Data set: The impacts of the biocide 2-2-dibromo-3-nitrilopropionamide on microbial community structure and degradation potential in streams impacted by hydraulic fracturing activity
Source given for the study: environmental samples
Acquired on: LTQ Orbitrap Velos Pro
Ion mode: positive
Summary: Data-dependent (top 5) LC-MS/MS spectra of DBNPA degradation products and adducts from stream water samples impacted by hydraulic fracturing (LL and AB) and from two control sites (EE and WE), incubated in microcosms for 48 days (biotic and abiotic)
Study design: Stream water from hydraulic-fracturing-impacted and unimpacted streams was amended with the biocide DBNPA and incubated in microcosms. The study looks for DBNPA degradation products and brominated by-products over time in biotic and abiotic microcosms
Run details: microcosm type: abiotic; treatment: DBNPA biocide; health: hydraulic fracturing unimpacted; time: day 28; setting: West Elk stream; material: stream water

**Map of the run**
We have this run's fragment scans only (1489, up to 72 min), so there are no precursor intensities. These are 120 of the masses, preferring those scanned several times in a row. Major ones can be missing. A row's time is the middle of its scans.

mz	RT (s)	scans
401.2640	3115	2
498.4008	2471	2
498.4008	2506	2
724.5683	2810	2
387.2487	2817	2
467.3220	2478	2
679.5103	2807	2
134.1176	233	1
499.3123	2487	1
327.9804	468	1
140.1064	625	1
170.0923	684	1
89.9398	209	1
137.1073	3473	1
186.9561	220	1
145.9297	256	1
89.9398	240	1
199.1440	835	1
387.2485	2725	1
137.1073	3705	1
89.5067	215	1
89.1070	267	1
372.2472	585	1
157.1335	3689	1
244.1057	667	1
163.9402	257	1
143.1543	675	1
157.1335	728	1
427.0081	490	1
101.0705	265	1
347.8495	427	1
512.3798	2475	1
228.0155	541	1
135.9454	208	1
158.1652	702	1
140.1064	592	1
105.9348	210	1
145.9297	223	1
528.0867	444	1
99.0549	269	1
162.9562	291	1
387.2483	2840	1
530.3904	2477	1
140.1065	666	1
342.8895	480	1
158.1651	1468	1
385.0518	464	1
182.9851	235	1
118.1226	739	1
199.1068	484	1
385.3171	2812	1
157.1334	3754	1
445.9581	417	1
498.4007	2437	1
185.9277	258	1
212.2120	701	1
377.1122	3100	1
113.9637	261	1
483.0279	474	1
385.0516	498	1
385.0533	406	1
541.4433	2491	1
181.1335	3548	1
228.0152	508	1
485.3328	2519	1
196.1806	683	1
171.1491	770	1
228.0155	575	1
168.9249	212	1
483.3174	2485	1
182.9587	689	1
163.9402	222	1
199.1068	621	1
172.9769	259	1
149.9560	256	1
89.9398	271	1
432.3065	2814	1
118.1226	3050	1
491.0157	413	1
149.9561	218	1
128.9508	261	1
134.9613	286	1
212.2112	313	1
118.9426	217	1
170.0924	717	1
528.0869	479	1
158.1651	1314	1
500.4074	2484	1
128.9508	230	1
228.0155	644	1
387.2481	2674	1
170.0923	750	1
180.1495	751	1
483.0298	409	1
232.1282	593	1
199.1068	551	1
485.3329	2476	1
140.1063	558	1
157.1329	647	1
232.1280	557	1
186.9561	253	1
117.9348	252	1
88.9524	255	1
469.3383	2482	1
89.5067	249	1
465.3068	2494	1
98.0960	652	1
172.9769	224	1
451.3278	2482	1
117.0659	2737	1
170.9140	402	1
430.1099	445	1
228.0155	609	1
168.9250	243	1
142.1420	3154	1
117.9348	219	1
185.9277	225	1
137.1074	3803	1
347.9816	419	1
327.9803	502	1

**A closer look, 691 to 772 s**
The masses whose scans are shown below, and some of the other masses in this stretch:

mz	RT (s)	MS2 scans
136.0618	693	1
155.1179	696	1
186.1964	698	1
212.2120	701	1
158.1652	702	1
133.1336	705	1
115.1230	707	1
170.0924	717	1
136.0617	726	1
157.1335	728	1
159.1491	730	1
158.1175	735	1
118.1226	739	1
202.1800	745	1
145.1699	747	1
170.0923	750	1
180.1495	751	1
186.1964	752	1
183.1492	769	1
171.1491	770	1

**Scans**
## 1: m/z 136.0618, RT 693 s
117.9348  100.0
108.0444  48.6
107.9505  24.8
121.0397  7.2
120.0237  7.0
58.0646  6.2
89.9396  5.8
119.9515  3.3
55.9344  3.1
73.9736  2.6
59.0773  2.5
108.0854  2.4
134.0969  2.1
Tentative composition C5H6N5+. Some main peaks are unassigned, so the spectrum may be mixed.

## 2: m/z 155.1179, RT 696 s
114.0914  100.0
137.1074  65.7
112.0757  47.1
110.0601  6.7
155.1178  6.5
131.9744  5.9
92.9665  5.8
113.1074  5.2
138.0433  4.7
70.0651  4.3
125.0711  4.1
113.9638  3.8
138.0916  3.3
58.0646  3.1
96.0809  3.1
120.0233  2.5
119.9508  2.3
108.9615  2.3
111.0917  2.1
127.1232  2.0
The ion is C8H15N2O+.
Peaks:
70.0651 C4H8N+ (C4H7NO lost)
110.0601 C6H8NO+ (C2H7N lost)
112.0757 C6H10NO+ (C2H5N lost)
113.1074 C6H13N2+ (C2H2O lost)
114.0914 C6H12NO+ (C2H3N lost)
125.0711 C6H9N2O+ (C2H6 lost)
137.1074 C8H13N2+ (H2O lost)
155.1178 C8H15N2O+ precursor

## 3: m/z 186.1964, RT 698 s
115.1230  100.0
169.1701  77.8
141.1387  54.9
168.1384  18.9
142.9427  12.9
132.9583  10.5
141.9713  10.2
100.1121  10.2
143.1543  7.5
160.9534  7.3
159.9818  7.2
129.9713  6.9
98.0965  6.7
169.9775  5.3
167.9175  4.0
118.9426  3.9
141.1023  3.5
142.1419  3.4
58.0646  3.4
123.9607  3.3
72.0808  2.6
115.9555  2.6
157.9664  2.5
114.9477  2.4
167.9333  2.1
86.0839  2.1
Likely formula C10H23N3 ([M+H]+, ion C10H24N3+).
Peaks:
98.0965 C6H12N+ (C4H12N2 lost)
100.1121 C6H14N+ (C4H10N2 lost)
115.1230 C6H15N2+ (C4H9N lost)
141.1387 C8H17N2+ (C2H7N lost)
143.1543 C8H19N2+ (C2H5N lost)
169.1701 C10H21N2+ (NH3 lost)

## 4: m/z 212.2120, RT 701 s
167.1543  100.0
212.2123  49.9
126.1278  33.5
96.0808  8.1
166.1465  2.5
Likely formula C12H25N3 ([M+H]+, ion C12H26N3+).
Peaks:
96.0808 C6H10N+ (C6H16N2 lost)
126.1278 C8H16N+ (C4H10N2 lost)
167.1543 C10H19N2+ (C2H7N lost)
212.2123 C12H26N3+ precursor

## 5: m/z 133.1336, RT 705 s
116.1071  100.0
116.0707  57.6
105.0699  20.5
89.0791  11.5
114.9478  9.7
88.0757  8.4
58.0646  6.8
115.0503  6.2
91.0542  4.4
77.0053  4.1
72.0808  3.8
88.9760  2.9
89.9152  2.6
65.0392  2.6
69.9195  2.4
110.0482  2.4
Likely formula C6H16N2O ([M+H]+, ion C6H17N2O+).
Peaks:
58.0646 C3H8N+ (C3H9NO lost)
88.0757 C4H10NO+ (C2H7N lost)
116.1071 C6H14NO+ (NH3 lost)

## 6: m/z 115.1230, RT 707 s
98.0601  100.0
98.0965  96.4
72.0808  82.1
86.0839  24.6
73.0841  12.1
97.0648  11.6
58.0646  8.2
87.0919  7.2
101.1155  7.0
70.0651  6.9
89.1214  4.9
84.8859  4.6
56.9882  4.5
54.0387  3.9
The ion is C6H15N2+.
Peaks:
58.0646 C3H8N+ (C3H7N lost)
70.0651 C4H8N+ (C2H7N lost)
72.0808 C4H10N+ (C2H5N lost)
87.0919 C4H11N2+ (C2H4 lost)
98.0965 C6H12N+ (NH3 lost)

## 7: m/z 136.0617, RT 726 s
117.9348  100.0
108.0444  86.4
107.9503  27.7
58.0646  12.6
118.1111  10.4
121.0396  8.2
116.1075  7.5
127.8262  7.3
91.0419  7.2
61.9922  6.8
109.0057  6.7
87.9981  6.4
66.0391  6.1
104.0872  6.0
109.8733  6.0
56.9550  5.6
Tentative composition C5H6N5+. Some main peaks are unassigned, so the spectrum may be mixed.

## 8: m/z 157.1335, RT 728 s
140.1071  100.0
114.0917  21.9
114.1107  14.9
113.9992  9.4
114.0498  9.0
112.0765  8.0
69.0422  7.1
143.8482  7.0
Likely formula C8H16N2O ([M+H]+, ion C8H17N2O+).
Peaks:
112.0765 C6H10NO+ (C2H7N lost)
114.0917 C6H12NO+ (C2H5N lost)
140.1071 C8H14NO+ (NH3 lost)

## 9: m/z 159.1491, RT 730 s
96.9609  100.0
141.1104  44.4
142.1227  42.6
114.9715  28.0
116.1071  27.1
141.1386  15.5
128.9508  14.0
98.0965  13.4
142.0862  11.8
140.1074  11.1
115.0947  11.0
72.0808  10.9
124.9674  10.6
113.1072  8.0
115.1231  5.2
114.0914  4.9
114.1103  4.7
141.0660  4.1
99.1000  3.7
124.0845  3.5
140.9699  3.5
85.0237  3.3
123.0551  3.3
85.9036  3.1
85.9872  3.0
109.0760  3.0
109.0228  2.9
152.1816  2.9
Likely formula C8H18N2O ([M+H]+, ion C8H19N2O+). Some main peaks are unassigned, so the spectrum may be mixed.

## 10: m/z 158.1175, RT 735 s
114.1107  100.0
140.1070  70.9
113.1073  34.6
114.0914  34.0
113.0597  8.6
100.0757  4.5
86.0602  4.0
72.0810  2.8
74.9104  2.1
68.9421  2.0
Likely formula C8H15NO2 ([M+H]+, ion C8H16NO2+). Some main peaks are unassigned, so the spectrum may be mixed.

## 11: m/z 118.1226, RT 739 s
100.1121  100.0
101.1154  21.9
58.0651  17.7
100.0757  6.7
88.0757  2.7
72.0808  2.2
Likely formula C6H15NO ([M+H]+, ion C6H16NO+).
Peaks:
58.0651 C3H8N+ (C3H8O lost)
100.1121 C6H14N+ (H2O lost)

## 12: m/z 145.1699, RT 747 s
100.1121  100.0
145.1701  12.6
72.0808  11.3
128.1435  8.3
Likely formula C8H20N2 ([M+H]+, ion C8H21N2+).
Peaks:
72.0808 C4H10N+ (C4H11N lost)
100.1121 C6H14N+ (C2H7N lost)
128.1435 C8H18N+ (NH3 lost)
145.1701 C8H21N2+ precursor

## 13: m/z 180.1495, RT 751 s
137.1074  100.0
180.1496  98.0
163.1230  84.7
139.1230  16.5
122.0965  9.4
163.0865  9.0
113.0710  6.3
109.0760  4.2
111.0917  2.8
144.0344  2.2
Likely formula C10H17N3 ([M+H]+, ion C10H18N3+).
Peaks:
109.0760 C6H9N2+ (C4H9N lost)
122.0965 C8H12N+ (C2H6N2 lost)
137.1074 C8H13N2+ (C2H5N lost)
139.1230 C8H15N2+ (C2H3N lost)
163.1230 C10H15N2+ (NH3 lost)
180.1496 C10H18N3+ precursor

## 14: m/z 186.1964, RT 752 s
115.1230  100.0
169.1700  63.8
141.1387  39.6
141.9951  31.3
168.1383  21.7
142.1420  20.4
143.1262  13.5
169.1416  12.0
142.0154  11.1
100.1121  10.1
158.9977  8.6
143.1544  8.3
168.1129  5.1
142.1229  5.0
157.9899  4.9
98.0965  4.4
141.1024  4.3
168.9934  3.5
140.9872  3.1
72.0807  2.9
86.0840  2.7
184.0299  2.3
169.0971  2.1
Likely formula C10H23N3 ([M+H]+, ion C10H24N3+).
Peaks:
98.0965 C6H12N+ (C4H12N2 lost)
100.1121 C6H14N+ (C4H10N2 lost)
115.1230 C6H15N2+ (C4H9N lost)
141.1387 C8H17N2+ (C2H7N lost)
143.1544 C8H19N2+ (C2H5N lost)
169.1700 C10H21N2+ (NH3 lost)

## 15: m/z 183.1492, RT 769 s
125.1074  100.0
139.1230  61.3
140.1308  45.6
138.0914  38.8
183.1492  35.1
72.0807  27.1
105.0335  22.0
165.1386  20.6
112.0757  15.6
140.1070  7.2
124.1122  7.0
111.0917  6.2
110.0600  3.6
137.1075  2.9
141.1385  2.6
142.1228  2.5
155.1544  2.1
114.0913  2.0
The ion is C10H19N2O+.
Peaks:
72.0807 C4H10N+ (C6H9NO lost)
111.0917 C6H11N2+ (C4H8O lost)
112.0757 C6H10NO+ (C4H9N lost)
124.1122 C8H14N+ (C2H5NO lost)
125.1074 C7H13N2+ (C3H6O lost)
138.0914 C8H12NO+ (C2H7N lost)
139.1230 C8H15N2+ (C2H4O lost)
140.1070 C8H14NO+ (C2H5N lost)
165.1386 C10H17N2+ (H2O lost)
183.1492 C10H19N2O+ precursor

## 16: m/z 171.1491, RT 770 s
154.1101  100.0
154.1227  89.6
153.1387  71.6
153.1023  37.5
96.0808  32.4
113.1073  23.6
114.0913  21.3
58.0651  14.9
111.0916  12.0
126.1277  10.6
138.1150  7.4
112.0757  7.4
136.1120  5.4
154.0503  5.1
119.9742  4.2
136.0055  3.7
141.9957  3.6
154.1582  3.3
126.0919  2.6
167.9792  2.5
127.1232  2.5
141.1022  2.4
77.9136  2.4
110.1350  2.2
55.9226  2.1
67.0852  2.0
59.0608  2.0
Likely formula C9H18N2O ([M+H]+, ion C9H19N2O+).
Peaks:
58.0651 C3H8N+ (C6H11NO lost)
96.0808 C6H10N+ (C3H9NO lost)
111.0916 C6H11N2+ (C3H8O lost)
112.0757 C6H10NO+ (C3H9N lost)
113.1073 C6H13N2+ (C3H6O lost)
114.0913 C6H12NO+ (C3H7N lost)
126.1277 C8H16N+ (CH3NO lost)
136.1120 C9H14N+ (H2O + NH3 lost)
153.1387 C9H17N2+ (H2O lost)
154.1227 C9H16NO+ (NH3 lost)
Possible structures for C9H18N2O [M+H]+ (probability):
6-amino-N-cyclopropylhexanamide, NCCCCCC(=O)NC1CC1, p=26%
other, p=74%

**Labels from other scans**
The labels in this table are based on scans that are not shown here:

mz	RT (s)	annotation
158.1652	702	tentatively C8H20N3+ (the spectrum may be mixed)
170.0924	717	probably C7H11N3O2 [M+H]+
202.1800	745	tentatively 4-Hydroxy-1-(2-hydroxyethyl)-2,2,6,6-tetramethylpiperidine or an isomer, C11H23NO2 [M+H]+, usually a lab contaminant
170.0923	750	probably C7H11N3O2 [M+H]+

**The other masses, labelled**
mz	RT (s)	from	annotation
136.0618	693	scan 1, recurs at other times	tentatively C5H6N5+ (the spectrum may be mixed) (perhaps background, or a peak's tail)
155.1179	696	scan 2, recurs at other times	C8H15N2O+ (perhaps background, or a peak's tail)
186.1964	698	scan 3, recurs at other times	probably C10H23N3 [M+H]+ (perhaps background, or a peak's tail)
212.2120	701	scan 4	probably C12H25N3 [M+H]+
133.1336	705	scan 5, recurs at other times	probably C6H16N2O [M+H]+ (perhaps background, or a peak's tail)
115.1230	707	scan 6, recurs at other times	C6H15N2+ (perhaps background, or a peak's tail)
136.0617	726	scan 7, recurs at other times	tentatively C5H6N5+ (the spectrum may be mixed) (perhaps background, or a peak's tail)
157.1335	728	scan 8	probably C8H16N2O [M+H]+
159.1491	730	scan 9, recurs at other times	probably C8H18N2O [M+H]+ (the spectrum may be mixed) (perhaps background, or a peak's tail)
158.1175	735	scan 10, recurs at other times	probably C8H15NO2 [M+H]+ (the spectrum may be mixed) (perhaps background, or a peak's tail)
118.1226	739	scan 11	probably C6H15NO [M+H]+
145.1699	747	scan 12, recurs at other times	probably C8H20N2 [M+H]+ (perhaps background, or a peak's tail)
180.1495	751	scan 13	probably C10H17N3 [M+H]+
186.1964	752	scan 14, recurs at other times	probably C10H23N3 [M+H]+ (perhaps background, or a peak's tail)
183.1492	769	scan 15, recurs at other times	C10H19N2O+ (perhaps background, or a peak's tail)
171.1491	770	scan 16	probably C9H18N2O [M+H]+